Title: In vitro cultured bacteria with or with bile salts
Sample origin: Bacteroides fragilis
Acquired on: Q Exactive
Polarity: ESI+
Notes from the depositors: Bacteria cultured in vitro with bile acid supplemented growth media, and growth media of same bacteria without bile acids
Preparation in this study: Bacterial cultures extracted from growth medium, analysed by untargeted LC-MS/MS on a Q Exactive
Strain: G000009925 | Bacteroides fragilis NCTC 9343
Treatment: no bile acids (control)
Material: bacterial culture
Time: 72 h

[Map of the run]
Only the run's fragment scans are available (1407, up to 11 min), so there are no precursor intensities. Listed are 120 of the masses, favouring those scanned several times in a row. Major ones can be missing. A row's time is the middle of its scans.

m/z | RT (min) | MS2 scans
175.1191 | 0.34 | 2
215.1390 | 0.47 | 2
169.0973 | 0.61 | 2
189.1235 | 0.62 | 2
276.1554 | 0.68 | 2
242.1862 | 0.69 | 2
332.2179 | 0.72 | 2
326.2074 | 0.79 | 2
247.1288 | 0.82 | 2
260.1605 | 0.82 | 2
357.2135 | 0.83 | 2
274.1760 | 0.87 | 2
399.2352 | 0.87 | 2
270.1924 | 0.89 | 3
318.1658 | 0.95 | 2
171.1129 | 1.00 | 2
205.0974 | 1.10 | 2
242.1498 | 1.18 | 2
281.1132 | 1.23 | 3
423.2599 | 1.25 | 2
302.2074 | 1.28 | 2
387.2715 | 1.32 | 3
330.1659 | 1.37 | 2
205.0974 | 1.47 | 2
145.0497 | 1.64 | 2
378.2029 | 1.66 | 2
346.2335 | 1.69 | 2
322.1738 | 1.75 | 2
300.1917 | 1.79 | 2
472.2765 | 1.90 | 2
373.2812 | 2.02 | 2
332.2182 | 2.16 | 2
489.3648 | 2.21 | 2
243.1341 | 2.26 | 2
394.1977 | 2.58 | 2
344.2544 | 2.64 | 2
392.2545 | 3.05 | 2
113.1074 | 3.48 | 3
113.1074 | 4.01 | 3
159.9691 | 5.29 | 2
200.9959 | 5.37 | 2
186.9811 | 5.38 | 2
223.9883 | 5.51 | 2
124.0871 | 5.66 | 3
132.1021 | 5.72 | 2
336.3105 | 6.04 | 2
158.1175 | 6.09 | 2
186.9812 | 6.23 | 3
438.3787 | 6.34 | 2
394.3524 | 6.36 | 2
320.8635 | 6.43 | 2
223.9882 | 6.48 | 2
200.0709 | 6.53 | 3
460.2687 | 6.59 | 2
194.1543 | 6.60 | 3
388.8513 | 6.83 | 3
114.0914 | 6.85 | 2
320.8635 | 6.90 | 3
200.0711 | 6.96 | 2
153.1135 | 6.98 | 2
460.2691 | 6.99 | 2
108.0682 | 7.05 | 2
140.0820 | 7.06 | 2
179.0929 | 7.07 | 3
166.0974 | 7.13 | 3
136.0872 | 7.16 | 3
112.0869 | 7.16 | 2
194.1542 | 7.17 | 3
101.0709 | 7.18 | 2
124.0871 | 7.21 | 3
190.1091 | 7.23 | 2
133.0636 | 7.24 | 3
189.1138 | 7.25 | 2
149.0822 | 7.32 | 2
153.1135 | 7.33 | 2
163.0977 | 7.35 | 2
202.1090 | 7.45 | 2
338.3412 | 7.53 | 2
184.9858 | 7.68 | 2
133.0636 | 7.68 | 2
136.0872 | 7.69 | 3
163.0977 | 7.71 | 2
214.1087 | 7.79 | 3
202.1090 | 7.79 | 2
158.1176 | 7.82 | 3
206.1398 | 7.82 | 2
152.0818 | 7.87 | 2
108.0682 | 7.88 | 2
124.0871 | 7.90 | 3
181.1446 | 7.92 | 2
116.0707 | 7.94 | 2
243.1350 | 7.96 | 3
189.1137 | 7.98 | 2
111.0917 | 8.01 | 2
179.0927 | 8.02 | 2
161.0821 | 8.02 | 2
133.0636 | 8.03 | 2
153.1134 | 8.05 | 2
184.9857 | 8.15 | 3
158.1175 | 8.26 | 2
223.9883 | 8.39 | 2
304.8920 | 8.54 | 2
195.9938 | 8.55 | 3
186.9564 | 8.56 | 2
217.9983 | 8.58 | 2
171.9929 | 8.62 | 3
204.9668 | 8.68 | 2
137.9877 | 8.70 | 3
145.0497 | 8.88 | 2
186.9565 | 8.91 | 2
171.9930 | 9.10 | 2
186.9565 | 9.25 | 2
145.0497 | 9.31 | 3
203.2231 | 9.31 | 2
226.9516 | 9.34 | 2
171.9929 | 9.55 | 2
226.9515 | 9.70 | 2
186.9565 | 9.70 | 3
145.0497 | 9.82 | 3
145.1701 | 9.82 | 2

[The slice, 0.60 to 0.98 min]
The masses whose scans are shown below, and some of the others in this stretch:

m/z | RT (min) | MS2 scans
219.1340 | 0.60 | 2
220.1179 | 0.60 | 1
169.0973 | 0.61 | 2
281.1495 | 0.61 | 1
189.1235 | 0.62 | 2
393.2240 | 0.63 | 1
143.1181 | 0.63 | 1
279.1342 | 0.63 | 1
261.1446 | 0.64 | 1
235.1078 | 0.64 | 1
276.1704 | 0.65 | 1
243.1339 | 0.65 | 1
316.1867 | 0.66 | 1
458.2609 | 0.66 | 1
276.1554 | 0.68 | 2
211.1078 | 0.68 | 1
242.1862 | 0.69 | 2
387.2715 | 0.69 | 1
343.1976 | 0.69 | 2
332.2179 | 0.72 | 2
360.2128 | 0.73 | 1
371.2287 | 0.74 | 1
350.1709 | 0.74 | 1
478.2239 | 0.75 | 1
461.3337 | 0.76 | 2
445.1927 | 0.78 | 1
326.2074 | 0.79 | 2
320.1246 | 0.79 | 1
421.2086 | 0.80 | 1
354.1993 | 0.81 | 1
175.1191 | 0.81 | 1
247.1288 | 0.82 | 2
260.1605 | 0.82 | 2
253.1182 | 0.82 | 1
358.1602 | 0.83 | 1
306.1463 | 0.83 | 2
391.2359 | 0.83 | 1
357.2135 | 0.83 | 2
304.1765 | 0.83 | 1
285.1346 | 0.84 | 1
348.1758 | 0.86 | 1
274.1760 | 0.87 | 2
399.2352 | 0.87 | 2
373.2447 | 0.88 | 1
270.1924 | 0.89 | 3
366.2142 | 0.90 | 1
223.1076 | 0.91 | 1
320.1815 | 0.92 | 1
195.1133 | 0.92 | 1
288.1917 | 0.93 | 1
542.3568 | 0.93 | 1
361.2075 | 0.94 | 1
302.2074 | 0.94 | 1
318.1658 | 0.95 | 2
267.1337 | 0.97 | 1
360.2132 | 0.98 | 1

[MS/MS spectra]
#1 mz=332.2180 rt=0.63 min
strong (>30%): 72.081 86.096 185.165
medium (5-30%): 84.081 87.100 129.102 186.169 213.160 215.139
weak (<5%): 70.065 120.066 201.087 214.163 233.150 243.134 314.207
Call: Likely formula C15H29N3O5 ([M+H]+, ion C15H30N3O5+).
Structure candidates for C15H29N3O5 [M+H]+, most likely first:
Leu-Val-Thr, CC(C)CC(N)C(=O)NC(C(=O)NC(C(=O)O)C(C)O)C(C)C 0.09
Ile-Val-Thr, CCC(C)C(N)C(=O)NC(C(=O)NC(C(=O)O)C(C)O)C(C)C 0.03
something else 0.88
Peak assignments:
m/z 72.081 C4H10N+
m/z 84.081 C5H10N+
m/z 86.096 C5H12N+
m/z 129.102 C6H13N2O+
m/z 185.165 C10H21N2O+ loss of C5H9NO4
m/z 213.160 C11H21N2O2+ loss of C4H9NO3
m/z 215.139 C10H19N2O3+ loss of C5H11NO2

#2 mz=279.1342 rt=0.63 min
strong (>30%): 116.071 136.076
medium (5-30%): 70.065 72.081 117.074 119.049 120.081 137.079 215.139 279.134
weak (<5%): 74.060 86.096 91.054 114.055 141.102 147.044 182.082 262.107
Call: Putatively tyrosyl-proline (C14H18N2O4, [M+H]+): C(c1ccc(O)cc1)C(N)C(=O)N1CCCC1C(=O)O. Compound class: Carboxylic acids and derivatives.
Peak assignments:
m/z 70.065 C4H8N+ pyrrolinium (proline/pyrrolidine immonium)
m/z 72.081 C4H10N+
m/z 86.096 C5H12N+ loss of C9H7NO4
m/z 91.054 C7H7+ benzyl/tropylium
m/z 114.055 C5H8NO2+ loss of C9H11NO2
m/z 116.071 C5H10NO2+ loss of C9H9NO2
m/z 119.049 C8H7O+ loss of C6H12N2O3
m/z 120.081 C8H10N+ phenylalanine immonium
m/z 136.076 C8H10NO+ tyrosine immonium
m/z 147.044 C9H7O2+ loss of C5H12N2O2
m/z 262.107 C14H16NO4+ loss of NH3
m/z 279.134 C14H19N2O4+ (precursor)

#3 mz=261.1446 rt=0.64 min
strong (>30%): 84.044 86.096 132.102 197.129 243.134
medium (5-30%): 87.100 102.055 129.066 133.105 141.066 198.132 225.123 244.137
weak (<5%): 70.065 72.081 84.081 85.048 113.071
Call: Likely formula C11H20N2O5 ([M+H]+, ion C11H21N2O5+). Class: Carboxylic acids and derivatives.
Structure candidates for C11H20N2O5 [M+H]+, most likely first:
glutamylisoleucine, CCC(C)C(NC(=O)C(N)CCC(=O)O)C(=O)O 0.43
Glu-Leu, CC(C)CC(NC(=O)C(N)CCC(=O)O)C(=O)O 0.03
gamma-Glu-Ile, CCC(C)C(NC(=O)CCC(N)C(=O)O)C(=O)O 0.03
something else 0.51
Peak assignments:
m/z 84.044 C4H6NO+ loss of C7H15NO4
m/z 86.096 C5H12N+ loss of C6H9NO5
m/z 102.055 C4H8NO2+ loss of C7H13NO3
m/z 129.066 C5H9N2O2+ loss of C6H12O3
m/z 132.102 C6H14NO2+ loss of C5H7NO3
m/z 141.066 C6H9N2O2+ loss of C5H12O3
m/z 197.129 C10H17N2O2+ loss of CH2O2 + H2O
m/z 225.123 C11H17N2O3+ loss of 2 H2O
m/z 243.134 C11H19N2O4+ loss of H2O

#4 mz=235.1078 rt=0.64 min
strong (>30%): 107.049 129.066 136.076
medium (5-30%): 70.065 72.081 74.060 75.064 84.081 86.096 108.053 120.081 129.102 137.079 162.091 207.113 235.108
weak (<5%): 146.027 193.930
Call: Composition C12H15N2O3+; not identified further. Class: Carboxylic acids and derivatives.
Peak assignments:
m/z 70.065 C4H8N+ loss of C8H7NO3
m/z 72.081 C4H10N+ loss of C8H5NO3
m/z 74.060 C3H8NO+ loss of C9H7NO2
m/z 84.081 C5H10N+ loss of C7H5NO3
m/z 107.049 C7H7O+ loss of C5H8N2O2
m/z 120.081 C8H10N+ loss of C4H5NO3
m/z 129.066 C5H9N2O2+ loss of C7H6O
m/z 136.076 C8H10NO+ loss of C4H5NO2
m/z 162.091 C10H12NO+ loss of C2H3NO2
m/z 207.113 C11H15N2O2+ loss of CO
m/z 235.108 C12H15N2O3+ (precursor)

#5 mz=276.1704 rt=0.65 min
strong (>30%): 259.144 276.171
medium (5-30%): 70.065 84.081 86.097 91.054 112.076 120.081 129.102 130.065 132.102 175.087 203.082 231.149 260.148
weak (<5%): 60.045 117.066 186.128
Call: Composition C15H22N3O2+; not identified further. Class: Carboxylic acids and derivatives.
Structure candidates for C15H21N3O2 [M+H]+, most likely first:
3-(4-aminobutyl)-6-benzylpiperazine-2,5-dione, NCCCCC1NC(=O)C(Cc2ccccc2)NC1=O 0.41
something else 0.59
Peak assignments:
m/z 70.065 C4H8N+
m/z 84.081 C5H10N+ loss of C10H12N2O2
m/z 86.097 C5H12N+ loss of C10H10N2O2
m/z 91.054 C7H7+ loss of C8H15N3O2
m/z 112.076 C6H10NO+ loss of C9H12N2O
m/z 120.081 C8H10N+ loss of C7H12N2O2
m/z 129.102 C6H13N2O+ loss of C9H9NO
m/z 130.065 C9H8N+ loss of C6H14N2O2
m/z 132.102 C6H14NO2+ loss of C9H8N2
m/z 175.087 C10H11N2O+ loss of C5H11NO
m/z 186.128 C13H16N+ loss of C2H6N2O2
m/z 203.082 C11H11N2O2+ loss of C4H11N
m/z 231.149 C14H19N2O+ loss of CH3NO
m/z 259.144 C15H19N2O2+ loss of NH3
m/z 276.171 C15H22N3O2+ (precursor)

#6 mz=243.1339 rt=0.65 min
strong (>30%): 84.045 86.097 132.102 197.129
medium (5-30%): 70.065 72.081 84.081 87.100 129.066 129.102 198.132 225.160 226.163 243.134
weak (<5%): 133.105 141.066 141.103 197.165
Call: Comes out with scan 3, and the two masses fit one molecule, C11H20N2O5, as [M+H]+ there and [M+H-H2O]+ here. That would make the ion C11H19N2O4+.
Peak assignments:
m/z 70.065 C4H8N+ loss of C7H11NO4
m/z 72.081 C4H10N+ loss of C7H9NO4
m/z 84.045 C4H6NO+ loss of C7H13NO3
m/z 84.081 C5H10N+ loss of C6H9NO4
m/z 86.097 C5H12N+ loss of C6H7NO4
m/z 129.066 C5H9N2O2+ loss of C6H10O2
m/z 132.102 C6H14NO2+ loss of C5H5NO2
m/z 197.129 C10H17N2O2+ loss of CH2O2
m/z 243.134 C11H19N2O4+ (precursor)

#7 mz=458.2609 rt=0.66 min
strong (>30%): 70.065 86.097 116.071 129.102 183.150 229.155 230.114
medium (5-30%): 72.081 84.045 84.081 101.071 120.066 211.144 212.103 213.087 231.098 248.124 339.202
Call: Likely formula C20H35N5O7 ([M+H]+, ion C20H36N5O7+).
Structure candidates for C20H35N5O7 [M+H]+, most likely first:
CCC(C)C(NC(=O)C1CCCN1)C(=O)NC(CCC(N)=O)C(=O)NC(C(=O)O)C(C)O (in silico) 0.10
CC(C)CC(NC(=O)C1CCCN1)C(=O)NC(CCC(N)=O)C(=O)NC(C(=O)O)C(C)O (in silico) 0.03
something else 0.87
Peak assignments:
m/z 70.065 C4H8N+
m/z 72.081 C4H10N+
m/z 84.045 C4H6NO+
m/z 84.081 C5H10N+
m/z 86.097 C5H12N+
m/z 101.071 C4H9N2O+
m/z 116.071 C5H10NO2+
m/z 120.066 C4H10NO3+
m/z 129.102 C6H13N2O+
m/z 183.150 C10H19N2O+
m/z 211.144 C11H19N2O2+
m/z 212.103 C9H14N3O3+
m/z 213.087 C9H13N2O4+
m/z 229.155 C11H21N2O3+
m/z 230.114 C9H16N3O4+
m/z 231.098 C9H15N2O5+
m/z 248.124 C9H18N3O5+
m/z 339.202 C16H27N4O4+ loss of C4H9NO3

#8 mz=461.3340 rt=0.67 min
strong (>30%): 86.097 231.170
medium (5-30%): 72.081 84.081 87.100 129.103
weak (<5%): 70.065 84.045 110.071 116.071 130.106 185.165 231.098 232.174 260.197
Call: Composition C22H45N4O6+; not identified further. Class: Carboxylic acids and derivatives.
Structure candidates for C11H22N2O3 [2M+H]+, most likely first:
H-Ile-Val-OH, CCC(C)C(N)C(=O)NC(C(=O)O)C(C)C 0.24
Leucylvaline, CC(C)CC(N)C(=O)NC(C(=O)O)C(C)C 0.12
something else 0.64
Peak assignments:
m/z 70.065 C4H8N+
m/z 72.081 C4H10N+
m/z 84.081 C5H10N+
m/z 86.097 C5H12N+
m/z 129.103 C6H13N2O+
m/z 231.170 C11H23N2O3+

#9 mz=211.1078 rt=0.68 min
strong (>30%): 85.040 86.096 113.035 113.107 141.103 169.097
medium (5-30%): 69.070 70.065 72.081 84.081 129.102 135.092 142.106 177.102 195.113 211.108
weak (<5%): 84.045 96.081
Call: Composition C10H15N2O3+; not identified further. Class: Carboxylic acids and derivatives.
Peak assignments:
m/z 69.070 C5H9+ loss of C5H6N2O3
m/z 70.065 C4H8N+ loss of C6H7NO3
m/z 72.081 C4H10N+ loss of C6H5NO3
m/z 84.045 C4H6NO+ loss of C6H9NO2
m/z 84.081 C5H10N+ loss of C5H5NO3
m/z 85.040 C3H5N2O+ loss of C7H10O2
m/z 86.096 C5H12N+ loss of C5H3NO3
m/z 96.081 C6H10N+ loss of C4H5NO3
m/z 113.035 C4H5N2O2+ loss of C6H10O
m/z 113.107 C6H13N2+ loss of C4H2O3
m/z 129.102 C6H13N2O+ loss of C4H2O2
m/z 135.092 C8H11N2+ loss of C2H4O3
m/z 141.103 C7H13N2O+ loss of C3H2O2
m/z 169.097 C8H13N2O2+ loss of C2H2O
m/z 211.108 C10H15N2O3+ (precursor)

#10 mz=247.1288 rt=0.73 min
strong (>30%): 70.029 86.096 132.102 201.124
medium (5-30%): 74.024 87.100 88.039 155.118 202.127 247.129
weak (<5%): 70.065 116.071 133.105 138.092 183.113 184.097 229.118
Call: Likely formula C10H18N2O5 ([M+H]+, ion C10H19N2O5+).
Structure candidates for C10H18N2O5 [M+H]+, most likely first:
beta-Aspartylleucine, CC(C)CC(NC(=O)CC(N)C(=O)O)C(=O)O 0.43
Asp-Ile, CCC(C)C(NC(=O)C(N)CC(=O)O)C(=O)O 0.03
something else 0.54
Peak assignments:
m/z 70.029 C3H4NO+ loss of C7H15NO4
m/z 74.024 C2H4NO2+ loss of C8H15NO3
m/z 86.096 C5H12N+ loss of C5H7NO5
m/z 88.039 C3H6NO2+ loss of C7H13NO3
m/z 132.102 C6H14NO2+ loss of C4H5NO3
m/z 155.118 C8H15N2O+ loss of C2H4O4
m/z 201.124 C9H17N2O3+ loss of CH2O2
m/z 247.129 C10H19N2O5+ (precursor)

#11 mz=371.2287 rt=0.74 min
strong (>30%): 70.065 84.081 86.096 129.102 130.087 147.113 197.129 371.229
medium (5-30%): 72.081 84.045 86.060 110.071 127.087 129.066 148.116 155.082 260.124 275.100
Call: Composition C17H31N4O5+; not identified further. Class: Polypeptides.
Structure candidates, most likely first:
Pyroglutamylisoleucyllysine, CCC(C)C(NC(=O)C1CCC(=O)N1)C(=O)NC(CCCCN)C(=O)O as [M+H]+ 0.21
PyroGlu-Leu-Lys, CC(C)CC(NC(=O)C1CCC(=O)N1)C(=O)NC(CCCCN)C(=O)O as [M+H]+ 0.07
glutamylisoleucyllysine, CCC(C)C(NC(=O)C(N)CCC(=O)O)C(=O)NC(CCCCN)C(=O)O as [M+H-H2O]+ 0.04
glutamylleucyllysine, CC(C)CC(NC(=O)C(N)CCC(=O)O)C(=O)NC(CCCCN)C(=O)O as [M+H-H2O]+ 0.04
something else 0.64
Peak assignments:
m/z 70.065 C4H8N+
m/z 72.081 C4H10N+
m/z 84.045 C4H6NO+
m/z 84.081 C5H10N+
m/z 86.060 C4H8NO+
m/z 86.096 C5H12N+
m/z 110.071 C5H8N3+
m/z 127.087 C6H11N2O+
m/z 129.066 C5H9N2O2+
m/z 129.102 C6H13N2O+
m/z 130.087 C6H12NO2+
m/z 147.113 C6H15N2O2+
m/z 155.082 C7H11N2O2+
m/z 197.129 C10H17N2O2+ loss of C7H14N2O3
m/z 260.124 C10H18N3O5+ loss of C7H13N
m/z 371.229 C17H31N4O5+ (precursor)

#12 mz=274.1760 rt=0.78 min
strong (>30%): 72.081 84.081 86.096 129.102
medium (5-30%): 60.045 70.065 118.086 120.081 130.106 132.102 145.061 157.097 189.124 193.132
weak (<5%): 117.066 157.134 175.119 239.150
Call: Likely formula C12H23N3O4 ([M+H]+, ion C12H24N3O4+).
Structure candidates for C12H23N3O4 [M+H]+, most likely first:
Gly-Val-Val, CC(C)C(NC(=O)C(NC(=O)CN)C(C)C)C(=O)O 0.06
Ala-Ala-Ile, CCC(C)C(NC(=O)C(C)NC(=O)C(C)N)C(=O)O 0.04
something else 0.90
Peak assignments:
m/z 60.045 C2H6NO+
m/z 70.065 C4H8N+
m/z 72.081 C4H10N+
m/z 84.081 C5H10N+ loss of C7H14N2O4
m/z 86.096 C5H12N+ loss of C7H12N2O4
m/z 117.066 C4H9N2O2+ loss of C8H15NO2
m/z 118.086 C5H12NO2+ loss of C7H12N2O2
m/z 120.081 C8H10N+
m/z 129.102 C6H13N2O+ loss of C6H11NO3
m/z 132.102 C6H14NO2+ loss of C6H10N2O2
m/z 145.061 C5H9N2O3+ loss of C7H15NO
m/z 157.097 C7H13N2O2+ loss of C5H11NO2
m/z 189.124 C8H17N2O3+ loss of C4H7NO

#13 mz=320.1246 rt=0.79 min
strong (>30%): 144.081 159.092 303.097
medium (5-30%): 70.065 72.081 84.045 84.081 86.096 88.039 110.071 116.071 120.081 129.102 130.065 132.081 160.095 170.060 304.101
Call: Likely Tryptophyl-Aspartate, NC(Cc1c[nH]c2ccccc12)C(=O)NC(CC(=O)O)C(=O)O or a close isomer (C15H17N3O5, [M+H]+). Class: Carboxylic acids and derivatives.
Peak assignments:
m/z 70.065 C4H8N+
m/z 72.081 C4H10N+
m/z 84.045 C4H6NO+
m/z 84.081 C5H10N+
m/z 86.096 C5H12N+
m/z 88.039 C3H6NO2+
m/z 110.071 C5H8N3+
m/z 116.071 C5H10NO2+
m/z 120.081 C8H10N+
m/z 129.102 C6H13N2O+ loss of C9H5NO4
m/z 130.065 C9H8N+ loss of C6H10N2O5
m/z 132.081 C9H10N+ loss of C6H8N2O5
m/z 144.081 C10H10N+ loss of C5H8N2O5
m/z 159.092 C10H11N2+ loss of C5H7NO5
m/z 170.060 C11H8NO+ loss of C4H10N2O4
m/z 303.097 C15H15N2O5+ loss of NH3

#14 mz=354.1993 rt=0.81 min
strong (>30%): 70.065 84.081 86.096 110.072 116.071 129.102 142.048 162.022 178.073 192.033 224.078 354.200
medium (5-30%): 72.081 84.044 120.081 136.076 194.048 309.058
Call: Likely formula C15H29N3O5 ([M+Na]+, ion C15H29N3NaO5+). Another ion of the same compound would help confirm this.
Peak assignments:
m/z 70.065 C4H8N+
m/z 72.081 C4H10N+
m/z 84.044 C4H6NO+
m/z 84.081 C5H10N+
m/z 86.096 C5H12N+
m/z 110.072 C5H8N3+
m/z 116.071 C5H10NO2+
m/z 120.081 C8H10N+
m/z 129.102 C6H13N2O+
m/z 136.076 C8H10NO+
m/z 142.048 C4H9NNaO3+
m/z 354.200 C15H29N3NaO5+ (precursor)

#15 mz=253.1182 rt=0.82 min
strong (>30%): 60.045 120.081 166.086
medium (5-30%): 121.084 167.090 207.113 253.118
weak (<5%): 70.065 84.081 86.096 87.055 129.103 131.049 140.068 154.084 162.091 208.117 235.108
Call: [M+H]+, C12H16N2O4, NC(CO)C(=O)NC(Cc1ccccc1)C(=O)O, Ser-phe [level 2]. Compound class: Carboxylic acids and derivatives.
Peak assignments:
m/z 60.045 C2H6NO+ loss of C10H11NO3
m/z 70.065 C4H8N+ loss of C8H9NO4
m/z 84.081 C5H10N+ loss of C7H7NO4
m/z 86.096 C5H12N+ loss of C7H5NO4
m/z 87.055 C3H7N2O+ loss of C9H10O3
m/z 120.081 C8H10N+ phenylalanine immonium
m/z 129.103 C6H13N2O+ loss of C6H4O3
m/z 131.049 C9H7O+ loss of C3H10N2O3
m/z 162.091 C10H12NO+ loss of C2H5NO3
m/z 166.086 C9H12NO2+ loss of C3H5NO2
m/z 207.113 C11H15N2O2+ loss of CH2O2
m/z 235.108 C12H15N2O3+ loss of H2O
m/z 253.118 C12H17N2O4+ (precursor)

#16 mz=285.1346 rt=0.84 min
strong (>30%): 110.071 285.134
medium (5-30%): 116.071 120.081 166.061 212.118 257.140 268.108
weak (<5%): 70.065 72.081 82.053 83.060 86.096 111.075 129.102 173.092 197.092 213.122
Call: Composition C15H17N4O2+; not identified further. Class: Carboxylic acids and derivatives.
Structure candidates, most likely first:
CYCLO(-HIS-PHE), O=C1NC(Cc2cnc[nH]2)C(=O)NC1Cc1ccccc1 as [M+H]+ 0.49
Phe-his, NC(Cc1ccccc1)C(=O)NC(Cc1cnc[nH]1)C(=O)O as [M+H-H2O]+ 0.14
something else 0.37
Peak assignments:
m/z 70.065 C4H8N+
m/z 72.081 C4H10N+
m/z 83.060 C4H7N2+
m/z 86.096 C5H12N+ loss of C10H5N3O2
m/z 110.071 C5H8N3+ loss of C10H9NO2
m/z 116.071 C5H10NO2+ loss of C10H7N3
m/z 120.081 C8H10N+ loss of C7H7N3O2
m/z 166.061 C7H8N3O2+ loss of C8H9N
m/z 212.118 C13H14N3+ loss of C2H3NO2
m/z 257.140 C14H17N4O+ loss of CO
m/z 268.108 C15H14N3O2+ loss of NH3
m/z 285.134 C15H17N4O2+ (precursor)

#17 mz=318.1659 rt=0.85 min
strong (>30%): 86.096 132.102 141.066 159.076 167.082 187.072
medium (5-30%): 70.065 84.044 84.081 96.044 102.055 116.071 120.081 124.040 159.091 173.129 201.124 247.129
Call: Likely formula C13H23N3O6 ([M+H]+, ion C13H24N3O6+).
Peak assignments:
m/z 70.065 C4H8N+
m/z 84.044 C4H6NO+
m/z 84.081 C5H10N+
m/z 86.096 C5H12N+
m/z 96.044 C5H6NO+
m/z 102.055 C4H8NO2+
m/z 116.071 C5H10NO2+
m/z 120.081 C8H10N+ loss of C5H14N2O6
m/z 124.040 C6H6NO2+ loss of C7H18N2O4
m/z 132.102 C6H14NO2+ loss of C7H10N2O4
m/z 141.066 C6H9N2O2+ loss of C7H15NO4
m/z 159.076 C6H11N2O3+ loss of C7H13NO3
m/z 159.091 C10H11N2+
m/z 167.082 C8H11N2O2+ loss of C5H13NO4
m/z 173.129 C8H17N2O2+ loss of C5H7NO4
m/z 187.072 C7H11N2O4+ loss of C6H13NO2
m/z 201.124 C9H17N2O3+ loss of C4H7NO3
m/z 247.129 C10H19N2O5+ loss of C3H5NO

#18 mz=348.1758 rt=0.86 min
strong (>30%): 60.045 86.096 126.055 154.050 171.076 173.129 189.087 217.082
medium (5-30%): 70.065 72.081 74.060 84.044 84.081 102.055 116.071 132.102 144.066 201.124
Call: Likely formula C14H25N3O7 ([M+H]+, ion C14H26N3O7+).
Peak assignments:
m/z 60.045 C2H6NO+
m/z 70.065 C4H8N+
m/z 72.081 C4H10N+
m/z 74.060 C3H8NO+
m/z 84.044 C4H6NO+
m/z 84.081 C5H10N+
m/z 86.096 C5H12N+
m/z 102.055 C4H8NO2+
m/z 116.071 C5H10NO2+
m/z 126.055 C6H8NO2+
m/z 132.102 C6H14NO2+
m/z 144.066 C6H10NO3+
m/z 154.050 C7H8NO3+ loss of C7H18N2O4
m/z 171.076 C7H11N2O3+ loss of C7H15NO4
m/z 173.129 C8H17N2O2+ loss of C6H9NO5
m/z 189.087 C7H13N2O4+ loss of C7H13NO3
m/z 201.124 C9H17N2O3+ loss of C5H9NO4
m/z 217.082 C8H13N2O5+ loss of C6H13NO2

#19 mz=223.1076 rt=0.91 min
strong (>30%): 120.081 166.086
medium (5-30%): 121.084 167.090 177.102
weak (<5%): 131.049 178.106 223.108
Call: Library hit: Glycyl-L-phenylalanine; C11H14N2O3; [M+H]+; c1ccccc1CC(NC(=O)CN)C(=O)O. Compound class: Organic acids and derivatives / Carboxylic acids and derivatives.
Peak assignments:
m/z 120.081 C8H10N+ phenylalanine immonium
m/z 131.049 C9H7O+ loss of C2H8N2O2
m/z 166.086 C9H12NO2+ loss of C2H3NO
m/z 177.102 C10H13N2O+ loss of CH2O2
m/z 223.108 C11H15N2O3+ (precursor)

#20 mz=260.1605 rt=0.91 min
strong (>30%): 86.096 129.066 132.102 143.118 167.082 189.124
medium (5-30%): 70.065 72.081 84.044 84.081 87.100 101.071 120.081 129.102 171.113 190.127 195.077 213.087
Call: Likely formula C11H21N3O4 ([M+H]+, ion C11H22N3O4+).
Structure candidates for C11H21N3O4 [M+H]+, most likely first:
Ala-Gly-Ile, CCC(C)C(NC(=O)CNC(=O)C(C)N)C(=O)O 0.11
Ala-Gly-Leu, CC(C)CC(NC(=O)CNC(=O)C(C)N)C(=O)O 0.03
something else 0.86
Peak assignments:
m/z 70.065 C4H8N+ loss of C7H14N2O4
m/z 72.081 C4H10N+ loss of C7H12N2O4
m/z 84.044 C4H6NO+ loss of C7H16N2O3
m/z 84.081 C5H10N+ loss of C6H12N2O4
m/z 86.096 C5H12N+ loss of C6H10N2O4
m/z 101.071 C4H9N2O+ loss of C7H13NO3
m/z 120.081 C8H10N+
m/z 129.066 C5H9N2O2+ loss of C6H13NO2
m/z 129.102 C6H13N2O+ loss of C5H9NO3
m/z 132.102 C6H14NO2+ loss of C5H8N2O2
m/z 143.118 C7H15N2O+ loss of C4H7NO3
m/z 167.082 C8H11N2O2+
m/z 171.113 C8H15N2O2+ loss of C3H7NO2
m/z 189.124 C8H17N2O3+ loss of C3H5NO

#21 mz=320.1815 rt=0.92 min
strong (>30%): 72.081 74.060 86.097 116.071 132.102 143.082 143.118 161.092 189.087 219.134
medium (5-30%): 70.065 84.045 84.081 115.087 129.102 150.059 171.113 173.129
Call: Likely formula C13H25N3O6 ([M+H]+, ion C13H26N3O6+).
Structure candidates for C13H25N3O6 [M+H]+, most likely first:
Thr-Ser-Ile, CCC(C)C(NC(=O)C(CO)NC(=O)C(N)C(C)O)C(=O)O 0.07
Thr-Ser-Leu, CC(C)CC(NC(=O)C(CO)NC(=O)C(N)C(C)O)C(=O)O 0.06
something else 0.87
Peak assignments:
m/z 70.065 C4H8N+
m/z 72.081 C4H10N+
m/z 74.060 C3H8NO+
m/z 84.045 C4H6NO+
m/z 84.081 C5H10N+
m/z 86.097 C5H12N+
m/z 115.087 C5H11N2O+
m/z 116.071 C5H10NO2+
m/z 129.102 C6H13N2O+ loss of C7H13NO5
m/z 132.102 C6H14NO2+ loss of C7H12N2O4
m/z 143.082 C6H11N2O2+ loss of C7H15NO4
m/z 143.118 C7H15N2O+ loss of C6H11NO5
m/z 161.092 C6H13N2O3+ loss of C7H13NO3
m/z 171.113 C8H15N2O2+ loss of C5H11NO4
m/z 173.129 C8H17N2O2+ loss of C5H9NO4
m/z 189.087 C7H13N2O4+ loss of C6H13NO2
m/z 219.134 C9H19N2O4+ loss of C4H7NO2

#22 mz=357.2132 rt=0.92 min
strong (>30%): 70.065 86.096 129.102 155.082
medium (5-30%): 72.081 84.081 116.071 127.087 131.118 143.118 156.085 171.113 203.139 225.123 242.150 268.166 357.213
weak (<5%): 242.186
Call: Likely formula C16H28N4O5 ([M+H]+, ion C16H29N4O5+).
Structure candidates for C16H28N4O5 [M+H]+, most likely first:
Ile-Gln-Pro, CCC(C)C(N)C(=O)NC(CCC(N)=O)C(=O)N1CCCC1C(=O)O 0.29
Leu-Gln-Pro, CC(C)CC(N)C(=O)NC(CCC(N)=O)C(=O)N1CCCC1C(=O)O 0.06
something else 0.65
Peak assignments:
m/z 70.065 C4H8N+
m/z 72.081 C4H10N+
m/z 84.081 C5H10N+
m/z 86.096 C5H12N+
m/z 116.071 C5H10NO2+
m/z 127.087 C6H11N2O+
m/z 129.102 C6H13N2O+
m/z 131.118 C6H15N2O+
m/z 143.118 C7H15N2O+
m/z 155.082 C7H11N2O2+
m/z 171.113 C8H15N2O2+ loss of C8H14N2O3
m/z 203.139 C9H19N2O3+ loss of C7H10N2O2
m/z 225.123 C11H17N2O3+ loss of C5H12N2O2
m/z 242.150 C11H20N3O3+ loss of C5H9NO2
m/z 242.186 C12H24N3O2+ loss of C4H5NO3
m/z 268.166 C13H22N3O3+ loss of C3H7NO2
m/z 357.213 C16H29N4O5+ (precursor)

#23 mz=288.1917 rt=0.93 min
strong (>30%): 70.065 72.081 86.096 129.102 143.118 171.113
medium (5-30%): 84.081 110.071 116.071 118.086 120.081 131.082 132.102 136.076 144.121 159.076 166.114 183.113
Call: Likely formula C13H25N3O4 ([M+H]+, ion C13H26N3O4+).
Structure candidates for C13H25N3O4 [M+H]+, most likely first:
Ala-Val-Val, CC(N)C(=O)NC(C(=O)NC(C(=O)O)C(C)C)C(C)C 0.35
Val-Ala-Val, CC(NC(=O)C(N)C(C)C)C(=O)NC(C(=O)O)C(C)C 0.04
something else 0.61
Peak assignments:
m/z 70.065 C4H8N+
m/z 72.081 C4H10N+
m/z 84.081 C5H10N+
m/z 86.096 C5H12N+
m/z 110.071 C5H8N3+ loss of C8H18O4
m/z 116.071 C5H10NO2+ loss of C8H16N2O2
m/z 118.086 C5H12NO2+ loss of C8H14N2O2
m/z 120.081 C8H10N+
m/z 129.102 C6H13N2O+ loss of C7H13NO3
m/z 131.082 C5H11N2O2+ loss of C8H15NO2
m/z 132.102 C6H14NO2+ loss of C7H12N2O2
m/z 136.076 C8H10NO+
m/z 143.118 C7H15N2O+ loss of C6H11NO3
m/z 159.076 C6H11N2O3+ loss of C7H15NO
m/z 171.113 C8H15N2O2+ loss of C5H11NO2
m/z 183.113 C9H15N2O2+ loss of C4H11NO2

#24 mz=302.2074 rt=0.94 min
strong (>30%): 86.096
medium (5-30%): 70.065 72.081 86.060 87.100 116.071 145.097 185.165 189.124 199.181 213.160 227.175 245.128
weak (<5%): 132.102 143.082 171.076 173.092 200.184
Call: Likely formula C14H27N3O4 ([M+H]+, ion C14H28N3O4+).
Peak assignments:
m/z 70.065 C4H8N+
m/z 72.081 C4H10N+
m/z 86.060 C4H8NO+
m/z 86.096 C5H12N+
m/z 116.071 C5H10NO2+ loss of C9H18N2O2
m/z 132.102 C6H14NO2+ loss of C8H14N2O2
m/z 145.097 C6H13N2O2+ loss of C8H15NO2
m/z 185.165 C10H21N2O+ loss of C4H7NO3
m/z 189.124 C8H17N2O3+ loss of C6H11NO
m/z 199.181 C11H23N2O+ loss of C3H5NO3
m/z 213.160 C11H21N2O2+ loss of C3H7NO2
m/z 227.175 C12H23N2O2+ loss of C2H5NO2

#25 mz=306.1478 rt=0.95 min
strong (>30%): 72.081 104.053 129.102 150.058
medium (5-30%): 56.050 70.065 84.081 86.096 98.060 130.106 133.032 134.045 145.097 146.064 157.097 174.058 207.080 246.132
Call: Likely formula C12H23N3O4S ([M+H]+, ion C12H24N3O4S+). Class: Carboxylic acids and derivatives.
Structure candidates for C12H23N3O4S [M+H]+, most likely first:
Val-Gly-Met, CSCCC(NC(=O)CNC(=O)C(N)C(C)C)C(=O)O 0.23
Gly-Val-Met, CSCCC(NC(=O)C(NC(=O)CN)C(C)C)C(=O)O 0.10
something else 0.67
Peak assignments:
m/z 56.050 C3H6N+
m/z 70.065 C4H8N+
m/z 72.081 C4H10N+
m/z 84.081 C5H10N+
m/z 86.096 C5H12N+
m/z 98.060 C5H8NO+
m/z 104.053 C4H10NS+
m/z 129.102 C6H13N2O+ loss of C6H11NO3S
m/z 133.032 C5H9O2S+ loss of C7H15N3O2
m/z 134.045 C4H8NO4+ loss of C8H16N2S
m/z 145.097 C6H13N2O2+ loss of C6H11NO2S
m/z 146.064 C6H12NOS+ loss of C6H12N2O3
m/z 150.058 C5H12NO2S+ loss of C7H12N2O2
m/z 157.097 C7H13N2O2+ loss of C5H11NO2S
m/z 174.058 C7H12NO2S+ loss of C5H12N2O2
m/z 207.080 C7H15N2O3S+ loss of C5H9NO

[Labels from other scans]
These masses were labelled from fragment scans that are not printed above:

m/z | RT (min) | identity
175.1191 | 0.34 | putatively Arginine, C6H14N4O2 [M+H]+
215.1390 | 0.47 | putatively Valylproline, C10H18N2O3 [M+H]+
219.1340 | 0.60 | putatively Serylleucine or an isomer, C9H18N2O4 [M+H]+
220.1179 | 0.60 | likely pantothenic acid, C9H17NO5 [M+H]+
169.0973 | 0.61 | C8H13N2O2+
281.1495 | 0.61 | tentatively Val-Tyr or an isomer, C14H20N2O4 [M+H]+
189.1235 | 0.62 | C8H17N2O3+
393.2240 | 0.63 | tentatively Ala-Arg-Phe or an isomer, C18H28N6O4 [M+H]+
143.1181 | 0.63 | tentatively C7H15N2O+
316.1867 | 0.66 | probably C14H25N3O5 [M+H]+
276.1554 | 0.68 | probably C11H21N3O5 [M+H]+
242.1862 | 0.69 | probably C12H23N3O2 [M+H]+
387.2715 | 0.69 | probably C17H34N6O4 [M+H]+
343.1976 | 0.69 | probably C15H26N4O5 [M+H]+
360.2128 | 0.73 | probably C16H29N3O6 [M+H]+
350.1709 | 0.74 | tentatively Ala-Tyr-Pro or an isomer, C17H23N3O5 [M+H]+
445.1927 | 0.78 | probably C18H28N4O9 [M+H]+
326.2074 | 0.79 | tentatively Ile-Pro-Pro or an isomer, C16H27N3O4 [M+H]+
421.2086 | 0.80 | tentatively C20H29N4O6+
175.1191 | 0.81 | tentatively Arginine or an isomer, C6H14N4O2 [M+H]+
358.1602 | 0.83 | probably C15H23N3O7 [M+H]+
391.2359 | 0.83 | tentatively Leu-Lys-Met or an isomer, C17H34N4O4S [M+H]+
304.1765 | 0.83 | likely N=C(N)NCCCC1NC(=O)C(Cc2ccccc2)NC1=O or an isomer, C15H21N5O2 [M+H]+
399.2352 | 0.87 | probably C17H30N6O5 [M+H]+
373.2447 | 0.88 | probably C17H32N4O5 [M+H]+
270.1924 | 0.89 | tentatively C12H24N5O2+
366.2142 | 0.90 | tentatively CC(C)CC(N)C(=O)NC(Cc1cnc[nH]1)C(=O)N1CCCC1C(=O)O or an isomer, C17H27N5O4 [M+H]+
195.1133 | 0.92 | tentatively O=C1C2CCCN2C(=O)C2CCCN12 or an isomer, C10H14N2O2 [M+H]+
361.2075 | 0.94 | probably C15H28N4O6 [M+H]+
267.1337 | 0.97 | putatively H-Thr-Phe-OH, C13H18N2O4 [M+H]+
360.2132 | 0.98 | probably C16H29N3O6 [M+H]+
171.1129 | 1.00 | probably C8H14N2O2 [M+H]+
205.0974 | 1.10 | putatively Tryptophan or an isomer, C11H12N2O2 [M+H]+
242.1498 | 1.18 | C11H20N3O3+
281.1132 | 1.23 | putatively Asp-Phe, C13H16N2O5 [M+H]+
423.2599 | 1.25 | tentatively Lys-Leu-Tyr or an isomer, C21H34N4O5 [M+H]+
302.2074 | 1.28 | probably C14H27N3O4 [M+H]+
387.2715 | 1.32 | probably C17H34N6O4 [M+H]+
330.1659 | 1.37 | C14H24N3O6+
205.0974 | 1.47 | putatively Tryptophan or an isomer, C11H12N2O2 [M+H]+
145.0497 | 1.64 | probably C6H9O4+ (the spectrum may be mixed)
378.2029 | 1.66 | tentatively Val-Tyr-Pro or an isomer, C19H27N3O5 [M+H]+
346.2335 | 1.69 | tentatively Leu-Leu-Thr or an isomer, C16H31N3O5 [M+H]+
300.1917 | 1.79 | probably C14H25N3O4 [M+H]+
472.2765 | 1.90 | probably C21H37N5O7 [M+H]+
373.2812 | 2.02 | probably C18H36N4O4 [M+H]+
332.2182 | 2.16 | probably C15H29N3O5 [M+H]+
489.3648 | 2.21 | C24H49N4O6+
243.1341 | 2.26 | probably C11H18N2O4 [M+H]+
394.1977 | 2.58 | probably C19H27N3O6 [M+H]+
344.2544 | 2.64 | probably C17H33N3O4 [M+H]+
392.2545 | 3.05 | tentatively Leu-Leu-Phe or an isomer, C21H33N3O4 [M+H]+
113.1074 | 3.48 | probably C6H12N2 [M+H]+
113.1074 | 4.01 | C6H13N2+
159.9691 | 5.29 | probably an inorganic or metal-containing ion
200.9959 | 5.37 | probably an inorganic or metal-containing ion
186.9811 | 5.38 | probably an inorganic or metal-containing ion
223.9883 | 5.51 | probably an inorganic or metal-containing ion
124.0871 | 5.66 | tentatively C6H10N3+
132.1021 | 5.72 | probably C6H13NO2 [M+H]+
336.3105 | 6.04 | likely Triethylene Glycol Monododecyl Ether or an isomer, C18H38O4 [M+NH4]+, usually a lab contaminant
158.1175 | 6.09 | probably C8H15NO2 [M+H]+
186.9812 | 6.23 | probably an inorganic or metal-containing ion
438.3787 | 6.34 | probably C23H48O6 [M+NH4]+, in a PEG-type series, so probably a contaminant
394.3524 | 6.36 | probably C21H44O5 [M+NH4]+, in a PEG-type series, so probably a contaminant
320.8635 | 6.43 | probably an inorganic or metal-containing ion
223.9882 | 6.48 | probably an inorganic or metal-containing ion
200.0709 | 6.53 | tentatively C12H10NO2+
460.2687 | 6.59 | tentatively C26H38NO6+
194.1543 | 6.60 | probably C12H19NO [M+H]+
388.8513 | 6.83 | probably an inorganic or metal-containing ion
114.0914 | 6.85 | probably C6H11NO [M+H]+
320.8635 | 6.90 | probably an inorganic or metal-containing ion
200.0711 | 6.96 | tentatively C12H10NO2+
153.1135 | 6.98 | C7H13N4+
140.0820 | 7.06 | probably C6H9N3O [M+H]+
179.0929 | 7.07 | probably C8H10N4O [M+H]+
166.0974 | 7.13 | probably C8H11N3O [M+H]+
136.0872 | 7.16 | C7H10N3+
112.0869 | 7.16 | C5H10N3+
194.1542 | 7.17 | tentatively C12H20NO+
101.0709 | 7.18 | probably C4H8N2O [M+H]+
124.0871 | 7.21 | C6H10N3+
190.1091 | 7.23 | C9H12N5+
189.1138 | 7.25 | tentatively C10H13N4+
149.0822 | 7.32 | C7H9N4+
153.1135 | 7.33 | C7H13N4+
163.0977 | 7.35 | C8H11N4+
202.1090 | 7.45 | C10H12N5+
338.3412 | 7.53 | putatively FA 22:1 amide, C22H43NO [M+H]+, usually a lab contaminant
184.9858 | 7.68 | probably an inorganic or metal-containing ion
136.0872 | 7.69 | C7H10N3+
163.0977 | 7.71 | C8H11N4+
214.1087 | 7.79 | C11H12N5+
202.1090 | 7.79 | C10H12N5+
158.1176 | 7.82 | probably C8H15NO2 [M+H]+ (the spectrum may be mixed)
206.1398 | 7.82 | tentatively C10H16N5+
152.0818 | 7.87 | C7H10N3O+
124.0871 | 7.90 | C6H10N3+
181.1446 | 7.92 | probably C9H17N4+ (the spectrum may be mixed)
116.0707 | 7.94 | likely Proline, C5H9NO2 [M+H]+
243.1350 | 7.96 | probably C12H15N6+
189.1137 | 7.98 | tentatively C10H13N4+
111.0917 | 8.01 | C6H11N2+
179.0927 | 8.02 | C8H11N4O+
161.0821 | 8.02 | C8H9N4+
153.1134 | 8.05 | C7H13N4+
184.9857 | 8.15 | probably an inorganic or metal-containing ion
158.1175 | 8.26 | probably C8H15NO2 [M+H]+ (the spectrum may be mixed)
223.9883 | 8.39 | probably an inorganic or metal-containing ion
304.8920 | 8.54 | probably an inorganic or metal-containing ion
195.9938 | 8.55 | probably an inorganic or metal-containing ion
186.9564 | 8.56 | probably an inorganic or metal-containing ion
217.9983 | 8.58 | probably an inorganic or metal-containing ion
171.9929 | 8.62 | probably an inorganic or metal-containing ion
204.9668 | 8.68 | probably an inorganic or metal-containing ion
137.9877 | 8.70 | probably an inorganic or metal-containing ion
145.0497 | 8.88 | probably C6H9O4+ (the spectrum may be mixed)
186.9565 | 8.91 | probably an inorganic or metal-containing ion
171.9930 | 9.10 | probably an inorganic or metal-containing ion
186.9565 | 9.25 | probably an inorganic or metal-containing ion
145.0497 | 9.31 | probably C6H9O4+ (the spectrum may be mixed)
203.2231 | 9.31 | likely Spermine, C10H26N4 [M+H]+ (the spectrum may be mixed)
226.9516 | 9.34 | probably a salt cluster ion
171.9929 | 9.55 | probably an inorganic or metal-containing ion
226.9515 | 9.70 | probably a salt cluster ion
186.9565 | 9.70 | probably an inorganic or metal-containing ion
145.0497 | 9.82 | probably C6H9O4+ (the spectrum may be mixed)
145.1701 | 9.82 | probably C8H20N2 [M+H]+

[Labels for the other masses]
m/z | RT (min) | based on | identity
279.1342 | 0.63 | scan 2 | putatively tyrosyl-proline, C14H18N2O4 [M+H]+
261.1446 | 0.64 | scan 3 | probably C11H20N2O5 [M+H]+
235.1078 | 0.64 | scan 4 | C12H15N2O3+
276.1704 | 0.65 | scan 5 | C15H22N3O2+
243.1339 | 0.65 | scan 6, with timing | probably [M+H-H2O]+ of the molecule that gives 261.1446 (C11H20N2O5)
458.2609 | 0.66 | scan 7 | probably C20H35N5O7 [M+H]+
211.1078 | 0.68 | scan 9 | C10H15N2O3+
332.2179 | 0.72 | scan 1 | probably C15H29N3O5 [M+H]+
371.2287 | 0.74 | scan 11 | C17H31N4O5+
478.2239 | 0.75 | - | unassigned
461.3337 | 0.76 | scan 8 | C22H45N4O6+
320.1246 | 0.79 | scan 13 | likely Tryptophyl-Aspartate or an isomer, C15H17N3O5 [M+H]+
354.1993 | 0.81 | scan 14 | probably C15H29N3O5 [M+Na]+
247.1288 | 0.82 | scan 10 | probably C10H18N2O5 [M+H]+
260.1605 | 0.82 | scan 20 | probably C11H21N3O4 [M+H]+
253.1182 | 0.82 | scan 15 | putatively Ser-phe, C12H16N2O4 [M+H]+
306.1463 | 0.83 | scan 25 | probably C12H23N3O4S [M+H]+
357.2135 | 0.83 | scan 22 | probably C16H28N4O5 [M+H]+
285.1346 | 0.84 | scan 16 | C15H17N4O2+
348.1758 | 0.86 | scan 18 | probably C14H25N3O7 [M+H]+
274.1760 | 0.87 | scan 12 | probably C12H23N3O4 [M+H]+
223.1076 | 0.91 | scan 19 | putatively Glycyl-L-phenylalanine, C11H14N2O3 [M+H]+
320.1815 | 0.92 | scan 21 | probably C13H25N3O6 [M+H]+
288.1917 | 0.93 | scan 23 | probably C13H25N3O4 [M+H]+
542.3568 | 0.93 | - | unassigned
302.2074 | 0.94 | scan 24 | probably C14H27N3O4 [M+H]+
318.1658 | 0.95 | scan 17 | probably C13H23N3O6 [M+H]+
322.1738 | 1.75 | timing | probably [M+Na]+ of the molecule that gives 300.1917 (C14H25N3O4)
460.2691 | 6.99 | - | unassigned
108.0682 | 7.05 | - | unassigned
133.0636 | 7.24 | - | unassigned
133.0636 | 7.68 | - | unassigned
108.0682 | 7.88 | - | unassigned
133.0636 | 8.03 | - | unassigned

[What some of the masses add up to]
- At 0.64 min, 2 masses probably come from one molecule, C11H20N2O5: 261.1446 [M+H]+ and 243.1339 [M+H-H2O]+.
- At 1.79 min, 2 masses probably come from one molecule, C14H25N3O4: 300.1917 [M+H]+ and 322.1738 [M+Na]+.